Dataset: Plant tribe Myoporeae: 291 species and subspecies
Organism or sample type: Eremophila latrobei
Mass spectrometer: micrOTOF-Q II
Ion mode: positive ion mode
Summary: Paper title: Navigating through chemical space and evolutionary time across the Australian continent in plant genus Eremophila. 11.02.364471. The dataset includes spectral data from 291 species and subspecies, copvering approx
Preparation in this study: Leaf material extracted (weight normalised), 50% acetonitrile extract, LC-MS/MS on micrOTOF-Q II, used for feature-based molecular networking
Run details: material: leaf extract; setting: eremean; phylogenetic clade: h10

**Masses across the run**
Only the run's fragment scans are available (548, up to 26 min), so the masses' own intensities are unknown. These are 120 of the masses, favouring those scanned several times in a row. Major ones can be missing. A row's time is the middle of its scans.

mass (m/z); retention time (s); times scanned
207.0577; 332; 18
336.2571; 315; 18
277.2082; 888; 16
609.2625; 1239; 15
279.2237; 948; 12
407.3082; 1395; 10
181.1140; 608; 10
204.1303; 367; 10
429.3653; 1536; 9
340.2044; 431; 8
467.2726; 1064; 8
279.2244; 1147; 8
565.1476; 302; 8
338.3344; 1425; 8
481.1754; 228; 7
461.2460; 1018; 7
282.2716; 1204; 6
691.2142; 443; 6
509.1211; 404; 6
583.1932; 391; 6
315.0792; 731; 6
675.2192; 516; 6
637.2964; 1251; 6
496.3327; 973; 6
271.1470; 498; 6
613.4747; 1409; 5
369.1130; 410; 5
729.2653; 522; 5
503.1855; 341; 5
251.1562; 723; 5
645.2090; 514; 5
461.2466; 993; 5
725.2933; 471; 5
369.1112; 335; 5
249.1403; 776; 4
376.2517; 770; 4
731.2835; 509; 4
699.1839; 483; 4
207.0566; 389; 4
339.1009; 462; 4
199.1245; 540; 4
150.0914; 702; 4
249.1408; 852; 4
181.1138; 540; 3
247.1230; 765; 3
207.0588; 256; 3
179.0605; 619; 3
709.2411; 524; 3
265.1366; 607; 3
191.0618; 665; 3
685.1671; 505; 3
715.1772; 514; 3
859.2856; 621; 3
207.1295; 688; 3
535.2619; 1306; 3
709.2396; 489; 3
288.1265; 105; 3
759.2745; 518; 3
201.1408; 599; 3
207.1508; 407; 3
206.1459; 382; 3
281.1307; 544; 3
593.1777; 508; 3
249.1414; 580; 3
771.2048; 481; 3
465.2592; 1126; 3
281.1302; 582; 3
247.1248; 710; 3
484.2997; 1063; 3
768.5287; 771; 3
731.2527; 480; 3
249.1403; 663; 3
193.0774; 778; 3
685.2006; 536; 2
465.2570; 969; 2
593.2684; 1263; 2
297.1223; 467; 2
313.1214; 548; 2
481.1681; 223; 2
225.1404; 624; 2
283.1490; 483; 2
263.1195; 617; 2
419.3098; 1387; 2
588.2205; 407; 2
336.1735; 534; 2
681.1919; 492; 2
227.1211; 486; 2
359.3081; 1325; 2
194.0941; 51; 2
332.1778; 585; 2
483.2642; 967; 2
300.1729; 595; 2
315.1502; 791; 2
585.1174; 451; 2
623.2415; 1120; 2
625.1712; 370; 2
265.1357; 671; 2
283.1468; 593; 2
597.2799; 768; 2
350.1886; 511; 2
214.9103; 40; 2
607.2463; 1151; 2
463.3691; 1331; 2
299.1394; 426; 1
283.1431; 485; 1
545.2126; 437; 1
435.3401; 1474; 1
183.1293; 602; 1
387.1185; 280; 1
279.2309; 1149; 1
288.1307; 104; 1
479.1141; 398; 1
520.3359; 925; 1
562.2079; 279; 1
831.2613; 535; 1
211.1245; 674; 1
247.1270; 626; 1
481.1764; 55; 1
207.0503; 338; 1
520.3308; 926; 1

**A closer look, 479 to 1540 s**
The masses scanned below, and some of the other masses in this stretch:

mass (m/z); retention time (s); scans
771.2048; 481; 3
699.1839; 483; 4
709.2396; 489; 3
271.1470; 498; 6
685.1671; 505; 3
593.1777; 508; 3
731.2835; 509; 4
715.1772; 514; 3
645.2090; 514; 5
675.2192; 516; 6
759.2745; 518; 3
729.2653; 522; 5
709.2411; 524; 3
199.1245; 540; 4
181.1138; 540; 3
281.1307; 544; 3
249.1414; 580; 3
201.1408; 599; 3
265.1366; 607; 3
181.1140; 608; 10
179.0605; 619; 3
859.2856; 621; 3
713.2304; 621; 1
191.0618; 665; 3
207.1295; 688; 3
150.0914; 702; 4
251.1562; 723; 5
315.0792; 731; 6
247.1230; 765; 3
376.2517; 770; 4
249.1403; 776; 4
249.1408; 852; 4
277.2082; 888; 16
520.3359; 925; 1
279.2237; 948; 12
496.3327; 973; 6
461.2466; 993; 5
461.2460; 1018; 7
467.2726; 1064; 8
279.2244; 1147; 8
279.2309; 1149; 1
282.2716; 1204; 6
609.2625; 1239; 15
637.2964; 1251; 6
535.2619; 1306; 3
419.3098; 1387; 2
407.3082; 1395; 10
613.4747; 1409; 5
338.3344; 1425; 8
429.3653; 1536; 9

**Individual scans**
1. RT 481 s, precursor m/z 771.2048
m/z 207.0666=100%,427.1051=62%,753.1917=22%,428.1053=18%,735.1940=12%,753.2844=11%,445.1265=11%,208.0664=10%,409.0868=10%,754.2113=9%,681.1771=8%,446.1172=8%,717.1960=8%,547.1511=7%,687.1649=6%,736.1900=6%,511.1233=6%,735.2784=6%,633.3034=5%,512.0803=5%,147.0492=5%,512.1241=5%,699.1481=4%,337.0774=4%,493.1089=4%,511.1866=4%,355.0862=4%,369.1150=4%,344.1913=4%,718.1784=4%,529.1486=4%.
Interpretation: Best ion formula, uncertain: C37H39O18+. The call may need more than this one scan.
Peak formulas, by exact mass:
m/z 207.0666 C11H11O4+
m/z 337.0774 C12H17O11+
m/z 445.1265 C26H21O7+
m/z 681.1771 C34H33O15+ (loss of C3H6O3)
m/z 687.1649 C36H31O14+
m/z 699.1481 C33H31O17+ (loss of C4H8O)
m/z 717.1960 C34H37O17+ (loss of C3H2O)
m/z 735.1940 C37H35O16+ (loss of 2 H2O)

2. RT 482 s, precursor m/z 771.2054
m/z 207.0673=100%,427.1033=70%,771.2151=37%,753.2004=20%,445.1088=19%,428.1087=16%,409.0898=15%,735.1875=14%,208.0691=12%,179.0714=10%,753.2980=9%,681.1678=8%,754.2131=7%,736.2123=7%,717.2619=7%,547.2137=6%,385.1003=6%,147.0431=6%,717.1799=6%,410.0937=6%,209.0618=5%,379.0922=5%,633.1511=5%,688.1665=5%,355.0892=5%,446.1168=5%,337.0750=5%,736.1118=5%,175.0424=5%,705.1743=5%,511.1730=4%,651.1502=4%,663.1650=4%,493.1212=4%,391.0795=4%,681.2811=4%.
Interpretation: Best ion formula, uncertain: C37H39O18+. The call may need more than this one scan.
Peak formulas, by exact mass:
m/z 147.0431 C9H7O2+
m/z 179.0714 C10H11O3+
m/z 207.0673 C11H11O4+
m/z 209.0618 C14H9O2+
m/z 337.0750 C12H17O11+
m/z 355.0892 C12H19O12+
m/z 379.0922 C25H15O4+
m/z 445.1088 C22H21O10+
m/z 493.1212 C19H25O15+
m/z 511.1730 C31H27O7+
m/z 633.1511 C29H29O16+
m/z 663.1650 C34H31O14+
m/z 681.1678 C30H33O18+ (loss of C7H6)
m/z 705.1743 C36H33O15+
m/z 717.1799 C37H33O15+ (loss of 3 H2O)
m/z 735.1875 C37H35O16+ (loss of 2 H2O)
m/z 753.2004 C37H37O17+ (loss of H2O)
m/z 771.2151 C37H39O18+ precursor

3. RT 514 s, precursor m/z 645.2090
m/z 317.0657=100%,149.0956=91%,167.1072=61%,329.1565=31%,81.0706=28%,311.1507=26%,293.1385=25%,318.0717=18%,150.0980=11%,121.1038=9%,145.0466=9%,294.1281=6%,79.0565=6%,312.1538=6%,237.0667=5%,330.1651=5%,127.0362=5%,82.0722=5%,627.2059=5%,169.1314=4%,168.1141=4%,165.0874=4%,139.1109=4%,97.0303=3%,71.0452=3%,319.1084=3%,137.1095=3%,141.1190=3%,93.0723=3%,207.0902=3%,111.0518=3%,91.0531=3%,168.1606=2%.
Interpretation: Likely formula C32H36O14 ([M+H]+, ion C32H37O14+). Likely class: Flavonoids.
Peak formulas, by exact mass:
m/z 81.0706 C6H9+
m/z 149.0956 C10H13O+
m/z 167.1072 C10H15O2+
m/z 293.1385 C16H21O5+
m/z 311.1507 C16H23O6+
m/z 317.0657 C16H13O7+
m/z 627.2059 C32H35O13+ (loss of H2O)
Candidates for C32H36O14 [M+H]+, with the chance of each:
0.17 COc1cc(-c2oc3cc(O)cc(O)c3c(=O)c2OC2OC(COC(=O)C3=CCC(C(C)(C)O)CC3)C(O)C(O)C2O)ccc1O (in silico)
0.83 something else

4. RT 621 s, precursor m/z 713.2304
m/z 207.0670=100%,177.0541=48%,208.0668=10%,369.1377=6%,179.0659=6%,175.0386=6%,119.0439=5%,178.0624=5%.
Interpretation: Best ion formula, uncertain: C32H41O18+.
Peak formulas, by exact mass:
m/z 175.0386 C10H7O3+
m/z 177.0541 C10H9O3+
m/z 207.0670 C11H11O4+
m/z 369.1377 C14H25O11+

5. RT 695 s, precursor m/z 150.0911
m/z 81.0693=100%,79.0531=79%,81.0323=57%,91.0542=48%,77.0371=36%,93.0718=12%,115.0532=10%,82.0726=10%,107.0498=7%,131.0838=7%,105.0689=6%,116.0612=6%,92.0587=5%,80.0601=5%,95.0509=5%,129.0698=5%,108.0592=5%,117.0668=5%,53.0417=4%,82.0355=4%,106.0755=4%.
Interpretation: Composition C9H12NO+; not identified further.
Peak formulas, by exact mass:
m/z 77.0371 C6H5+ (loss of C3H7NO)
m/z 79.0531 C6H7+ (loss of C3H5NO)
m/z 81.0323 C5H5O+ (loss of C4H7N)
m/z 81.0693 C6H9+ (loss of C3H3NO)
m/z 91.0542 C7H7+ (loss of C2H5NO)
m/z 95.0509 C6H7O+ (loss of C3H5N)
m/z 105.0689 C8H9+ (loss of CH3NO)
m/z 107.0498 C7H7O+ (loss of C2H5N)
m/z 115.0532 C9H7+ (loss of H2O + NH3)

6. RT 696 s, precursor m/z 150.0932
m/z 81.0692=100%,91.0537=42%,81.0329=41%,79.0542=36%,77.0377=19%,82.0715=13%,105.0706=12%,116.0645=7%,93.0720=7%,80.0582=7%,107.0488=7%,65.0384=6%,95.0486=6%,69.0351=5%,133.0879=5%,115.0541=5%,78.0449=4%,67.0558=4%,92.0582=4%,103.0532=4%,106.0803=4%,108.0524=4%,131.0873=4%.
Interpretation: Composition C9H12NO+; not identified further.
Peak formulas, by exact mass:
m/z 65.0384 C5H5+ (loss of C4H7NO)
m/z 69.0351 C4H5O+ (loss of C5H7N)
m/z 77.0377 C6H5+ (loss of C3H7NO)
m/z 79.0542 C6H7+ (loss of C3H5NO)
m/z 81.0329 C5H5O+ (loss of C4H7N)
m/z 81.0692 C6H9+ (loss of C3H3NO)
m/z 91.0537 C7H7+ (loss of C2H5NO)
m/z 95.0486 C6H7O+ (loss of C3H5N)
m/z 105.0706 C8H9+ (loss of CH3NO)
m/z 107.0488 C7H7O+ (loss of C2H5N)
m/z 115.0541 C9H7+ (loss of H2O + NH3)

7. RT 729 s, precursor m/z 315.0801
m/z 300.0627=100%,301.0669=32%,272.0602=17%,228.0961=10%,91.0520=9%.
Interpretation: Reads as metal adduct ion.

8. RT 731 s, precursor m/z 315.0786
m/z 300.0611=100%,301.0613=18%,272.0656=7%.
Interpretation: Reads as metal adduct ion.

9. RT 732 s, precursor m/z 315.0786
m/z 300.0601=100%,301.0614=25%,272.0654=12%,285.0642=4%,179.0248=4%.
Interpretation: Reads as metal adduct ion.

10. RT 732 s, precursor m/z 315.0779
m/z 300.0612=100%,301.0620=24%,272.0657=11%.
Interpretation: Reads as metal adduct ion.

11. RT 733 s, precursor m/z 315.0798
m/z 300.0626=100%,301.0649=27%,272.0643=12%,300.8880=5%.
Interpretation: Reads as metal adduct ion.

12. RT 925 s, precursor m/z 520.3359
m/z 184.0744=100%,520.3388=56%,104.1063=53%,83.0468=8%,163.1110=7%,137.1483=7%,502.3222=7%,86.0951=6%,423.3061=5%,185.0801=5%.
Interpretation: Likely formula C26H50NO7P ([M+H]+, ion C26H51NO7P+). Likely class: Glycerophospholipids.
Peak formulas, by exact mass:
m/z 86.0951 C5H12N+
m/z 104.1063 C5H14NO+
m/z 163.1110 C11H15O+
m/z 520.3388 C26H51NO7P+ precursor

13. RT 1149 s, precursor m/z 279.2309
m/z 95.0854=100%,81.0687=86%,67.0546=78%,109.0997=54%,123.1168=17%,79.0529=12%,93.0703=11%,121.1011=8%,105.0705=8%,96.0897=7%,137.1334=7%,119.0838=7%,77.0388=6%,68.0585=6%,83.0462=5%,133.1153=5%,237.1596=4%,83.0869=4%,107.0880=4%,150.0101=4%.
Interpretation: Composition C18H31O2+; not identified further. Likely class: Fatty Acyls.
Peak formulas, by exact mass:
m/z 67.0546 C5H7+
m/z 77.0388 C6H5+
m/z 79.0529 C6H7+
m/z 81.0687 C6H9+
m/z 83.0869 C6H11+
m/z 93.0703 C7H9+
m/z 95.0854 C7H11+
m/z 105.0705 C8H9+
m/z 109.0997 C8H13+
m/z 119.0838 C9H11+
m/z 121.1011 C9H13+
m/z 123.1168 C9H15+
m/z 137.1334 C10H17+

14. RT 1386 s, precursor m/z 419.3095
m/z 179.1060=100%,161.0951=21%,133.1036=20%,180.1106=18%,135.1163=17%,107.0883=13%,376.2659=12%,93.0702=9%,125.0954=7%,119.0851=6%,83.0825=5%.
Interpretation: Likely formula C26H42O4 ([M+H]+, ion C26H43O4+).
Peak formulas, by exact mass:
m/z 93.0702 C7H9+
m/z 119.0851 C9H11+
m/z 125.0954 C8H13O+
m/z 135.1163 C10H15+
m/z 161.0951 C11H13O+
m/z 179.1060 C11H15O2+

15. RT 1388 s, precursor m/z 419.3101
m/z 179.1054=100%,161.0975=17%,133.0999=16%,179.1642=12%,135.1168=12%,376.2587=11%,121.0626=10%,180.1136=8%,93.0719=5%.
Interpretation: Best ion formula, uncertain: C26H43O4+. This scan alone may not settle the call.
Peak formulas, by exact mass:
m/z 133.0999 C10H13+
m/z 135.1168 C10H15+
m/z 161.0975 C11H13O+
m/z 179.1054 C11H15O2+

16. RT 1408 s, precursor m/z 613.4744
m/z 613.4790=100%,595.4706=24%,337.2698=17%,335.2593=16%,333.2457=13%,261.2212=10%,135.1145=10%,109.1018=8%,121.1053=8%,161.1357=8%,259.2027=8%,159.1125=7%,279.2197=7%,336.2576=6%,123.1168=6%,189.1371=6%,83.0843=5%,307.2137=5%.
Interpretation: Best ion formula, uncertain: C39H65O5+. This scan alone may not settle the call.
Peak formulas, by exact mass:
m/z 83.0843 C6H11+
m/z 109.1018 C8H13+
m/z 123.1168 C9H15+
m/z 259.2027 C18H27O+
m/z 261.2212 C18H29O+
m/z 333.2457 C21H33O3+
m/z 335.2593 C21H35O3+
m/z 337.2698 C21H37O3+
m/z 595.4706 C39H63O4+ (loss of H2O)
m/z 613.4790 C39H65O5+ precursor

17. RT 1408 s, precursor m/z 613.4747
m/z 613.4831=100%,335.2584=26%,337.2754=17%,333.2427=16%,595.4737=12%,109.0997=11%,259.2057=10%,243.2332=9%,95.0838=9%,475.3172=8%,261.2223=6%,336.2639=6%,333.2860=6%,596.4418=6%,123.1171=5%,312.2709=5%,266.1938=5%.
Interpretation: Best ion formula, uncertain: C39H65O5+. This scan alone may not settle the call.
Peak formulas, by exact mass:
m/z 95.0838 C7H11+
m/z 109.0997 C8H13+
m/z 123.1171 C9H15+
m/z 243.2332 C15H31O2+
m/z 259.2057 C18H27O+
m/z 261.2223 C18H29O+
m/z 333.2427 C21H33O3+
m/z 335.2584 C21H35O3+
m/z 337.2754 C21H37O3+
m/z 595.4737 C39H63O4+ (loss of H2O)
m/z 613.4831 C39H65O5+ precursor

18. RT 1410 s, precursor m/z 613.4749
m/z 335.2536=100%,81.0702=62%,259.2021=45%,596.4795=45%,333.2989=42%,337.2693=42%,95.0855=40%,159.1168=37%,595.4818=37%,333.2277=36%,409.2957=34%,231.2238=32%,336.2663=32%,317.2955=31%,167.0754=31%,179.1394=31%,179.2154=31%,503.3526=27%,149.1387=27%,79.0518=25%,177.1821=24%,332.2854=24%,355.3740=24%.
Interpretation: Best ion formula, uncertain: C39H65O5+. This scan alone may not settle the call.

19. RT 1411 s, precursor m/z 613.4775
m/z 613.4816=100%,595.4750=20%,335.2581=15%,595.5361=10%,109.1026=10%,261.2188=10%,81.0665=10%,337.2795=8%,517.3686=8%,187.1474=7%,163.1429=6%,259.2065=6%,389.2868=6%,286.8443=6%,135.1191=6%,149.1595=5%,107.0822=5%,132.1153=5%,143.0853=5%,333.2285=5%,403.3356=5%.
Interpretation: Best ion formula, uncertain: C39H65O5+.

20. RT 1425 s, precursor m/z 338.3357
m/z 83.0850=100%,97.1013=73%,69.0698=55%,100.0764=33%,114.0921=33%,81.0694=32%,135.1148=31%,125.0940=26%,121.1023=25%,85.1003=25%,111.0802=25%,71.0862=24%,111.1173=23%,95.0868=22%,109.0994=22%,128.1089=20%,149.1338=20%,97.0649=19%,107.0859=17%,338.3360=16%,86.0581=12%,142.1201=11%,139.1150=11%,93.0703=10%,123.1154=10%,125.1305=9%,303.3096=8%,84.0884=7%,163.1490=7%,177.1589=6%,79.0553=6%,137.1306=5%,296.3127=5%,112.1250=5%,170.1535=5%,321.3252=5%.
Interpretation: Best ion formula, uncertain: C22H44NO+.
Peak formulas, by exact mass:
m/z 69.0698 C5H9+
m/z 71.0862 C5H11+
m/z 79.0553 C6H7+
m/z 81.0694 C6H9+
m/z 83.0850 C6H11+
m/z 85.1003 C6H13+
m/z 86.0581 C4H8NO+
m/z 93.0703 C7H9+
m/z 95.0868 C7H11+
m/z 97.0649 C6H9O+
m/z 97.1013 C7H13+
m/z 100.0764 C5H10NO+
m/z 107.0859 C8H11+
m/z 109.0994 C8H13+
m/z 111.0802 C7H11O+
m/z 111.1173 C8H15+
m/z 114.0921 C6H12NO+
m/z 121.1023 C9H13+
m/z 123.1154 C9H15+
m/z 125.1305 C9H17+
m/z 135.1148 C10H15+
m/z 137.1306 C10H17+
m/z 149.1338 C11H17+
m/z 163.1490 C12H19+
m/z 170.1535 C10H20NO+

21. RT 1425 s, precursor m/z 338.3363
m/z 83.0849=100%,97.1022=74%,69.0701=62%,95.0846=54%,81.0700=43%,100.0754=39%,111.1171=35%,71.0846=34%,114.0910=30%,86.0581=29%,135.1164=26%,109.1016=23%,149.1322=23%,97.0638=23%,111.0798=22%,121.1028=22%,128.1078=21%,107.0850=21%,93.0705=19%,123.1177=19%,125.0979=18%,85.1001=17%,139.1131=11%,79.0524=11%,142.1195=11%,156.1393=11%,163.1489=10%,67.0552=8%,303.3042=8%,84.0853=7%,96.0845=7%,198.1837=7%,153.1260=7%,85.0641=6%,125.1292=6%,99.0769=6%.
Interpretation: Best ion formula, uncertain: C22H44NO+.
Peak formulas, by exact mass:
m/z 67.0552 C5H7+
m/z 69.0701 C5H9+
m/z 71.0846 C5H11+
m/z 79.0524 C6H7+
m/z 81.0700 C6H9+
m/z 83.0849 C6H11+
m/z 85.0641 C5H9O+
m/z 85.1001 C6H13+
m/z 86.0581 C4H8NO+
m/z 93.0705 C7H9+
m/z 95.0846 C7H11+
m/z 97.0638 C6H9O+
m/z 97.1022 C7H13+
m/z 100.0754 C5H10NO+
m/z 107.0850 C8H11+
m/z 109.1016 C8H13+
m/z 111.0798 C7H11O+
m/z 111.1171 C8H15+
m/z 114.0910 C6H12NO+
m/z 121.1028 C9H13+
m/z 123.1177 C9H15+
m/z 128.1078 C7H14NO+
m/z 135.1164 C10H15+
m/z 139.1131 C9H15O+
m/z 149.1322 C11H17+
m/z 153.1260 C10H17O+
m/z 156.1393 C9H18NO+
m/z 163.1489 C12H19+
m/z 198.1837 C12H24NO+
m/z 303.3042 C22H39+ (loss of H2O + NH3)

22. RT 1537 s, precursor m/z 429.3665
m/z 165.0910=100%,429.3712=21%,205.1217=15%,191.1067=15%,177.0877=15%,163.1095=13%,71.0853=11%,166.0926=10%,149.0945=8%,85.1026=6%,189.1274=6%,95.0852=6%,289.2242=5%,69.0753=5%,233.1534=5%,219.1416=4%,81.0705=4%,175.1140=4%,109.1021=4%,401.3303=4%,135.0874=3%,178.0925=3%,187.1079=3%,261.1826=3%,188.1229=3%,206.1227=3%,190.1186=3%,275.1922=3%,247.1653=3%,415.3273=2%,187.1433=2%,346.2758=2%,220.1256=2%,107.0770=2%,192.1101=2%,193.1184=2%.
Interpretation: Best ion formula, uncertain: C29H49O2+. This scan alone may not settle the call.
Peak formulas, by exact mass:
m/z 71.0853 C5H11+
m/z 81.0705 C6H9+
m/z 85.1026 C6H13+
m/z 95.0852 C7H11+
m/z 109.1021 C8H13+
m/z 149.0945 C10H13O+
m/z 165.0910 C10H13O2+
m/z 189.1274 C13H17O+
m/z 191.1067 C12H15O2+
m/z 205.1217 C13H17O2+
m/z 233.1534 C15H21O2+
m/z 429.3712 C29H49O2+ precursor
Candidates for C29H48O2 [M+H]+, with the chance of each:
0.22 Cc1c(C)c2c(c(C)c1O)C=CC(C)(CCCC(C)CCCC(C)CCCC(C)C)O2
0.03 C=C(C)C(CCC(C)CCCC(C)C)CCC1(C)CCc2c(C)c(O)c(C)c(C)c2O1
0.75 something else

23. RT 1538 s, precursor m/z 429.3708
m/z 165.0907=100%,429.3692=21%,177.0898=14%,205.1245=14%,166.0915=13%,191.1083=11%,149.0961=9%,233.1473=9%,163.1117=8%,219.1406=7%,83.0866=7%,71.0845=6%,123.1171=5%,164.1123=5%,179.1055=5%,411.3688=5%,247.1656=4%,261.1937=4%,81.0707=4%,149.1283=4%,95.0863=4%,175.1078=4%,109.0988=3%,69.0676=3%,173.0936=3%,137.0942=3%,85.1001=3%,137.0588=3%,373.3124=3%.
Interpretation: Best ion formula, uncertain: C29H49O2+. This scan alone may not settle the call.
Peak formulas, by exact mass:
m/z 71.0845 C5H11+
m/z 81.0707 C6H9+
m/z 83.0866 C6H11+
m/z 123.1171 C9H15+
m/z 149.0961 C10H13O+
m/z 163.1117 C11H15O+
m/z 165.0907 C10H13O2+
m/z 177.0898 C11H13O2+
m/z 179.1055 C11H15O2+
m/z 191.1083 C12H15O2+
m/z 205.1245 C13H17O2+
m/z 429.3692 C29H49O2+ precursor
Candidates for C29H48O2 [M+H]+, with the chance of each:
0.22 Cc1c(C)c2c(c(C)c1O)C=CC(C)(CCCC(C)CCCC(C)CCCC(C)C)O2
0.03 C=C(C)C(CCC(C)CCCC(C)C)CCC1(C)CCc2c(C)c(O)c(C)c(C)c2O1
0.75 something else

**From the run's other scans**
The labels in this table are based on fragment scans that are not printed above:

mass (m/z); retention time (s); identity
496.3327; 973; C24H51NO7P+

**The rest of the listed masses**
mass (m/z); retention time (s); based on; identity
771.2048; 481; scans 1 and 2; tentatively C37H39O18+
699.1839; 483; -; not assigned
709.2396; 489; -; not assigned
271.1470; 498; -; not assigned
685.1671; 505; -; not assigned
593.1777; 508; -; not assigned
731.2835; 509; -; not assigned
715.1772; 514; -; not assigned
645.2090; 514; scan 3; probably C32H36O14 [M+H]+
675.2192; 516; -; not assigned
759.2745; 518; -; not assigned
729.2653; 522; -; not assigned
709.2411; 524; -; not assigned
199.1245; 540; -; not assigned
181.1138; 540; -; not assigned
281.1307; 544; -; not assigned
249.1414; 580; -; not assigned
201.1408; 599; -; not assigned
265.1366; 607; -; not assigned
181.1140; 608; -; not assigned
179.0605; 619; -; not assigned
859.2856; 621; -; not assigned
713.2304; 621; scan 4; tentatively C32H41O18+
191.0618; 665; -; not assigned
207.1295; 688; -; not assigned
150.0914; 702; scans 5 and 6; C9H12NO+
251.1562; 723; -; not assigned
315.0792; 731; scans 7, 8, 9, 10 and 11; probably a metal adduct ion
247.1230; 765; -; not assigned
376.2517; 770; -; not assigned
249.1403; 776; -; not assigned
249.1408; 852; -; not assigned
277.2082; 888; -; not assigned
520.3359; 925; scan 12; probably C26H50NO7P [M+H]+
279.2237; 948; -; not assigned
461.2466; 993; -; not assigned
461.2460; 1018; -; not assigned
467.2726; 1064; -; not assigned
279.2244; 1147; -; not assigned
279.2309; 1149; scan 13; C18H31O2+
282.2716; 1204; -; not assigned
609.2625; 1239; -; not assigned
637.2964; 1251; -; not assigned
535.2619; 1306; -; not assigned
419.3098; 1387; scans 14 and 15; probably C26H42O4 [M+H]+
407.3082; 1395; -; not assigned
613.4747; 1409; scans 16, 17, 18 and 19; tentatively C39H65O5+
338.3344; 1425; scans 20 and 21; tentatively C22H44NO+
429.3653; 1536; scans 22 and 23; tentatively C29H49O2+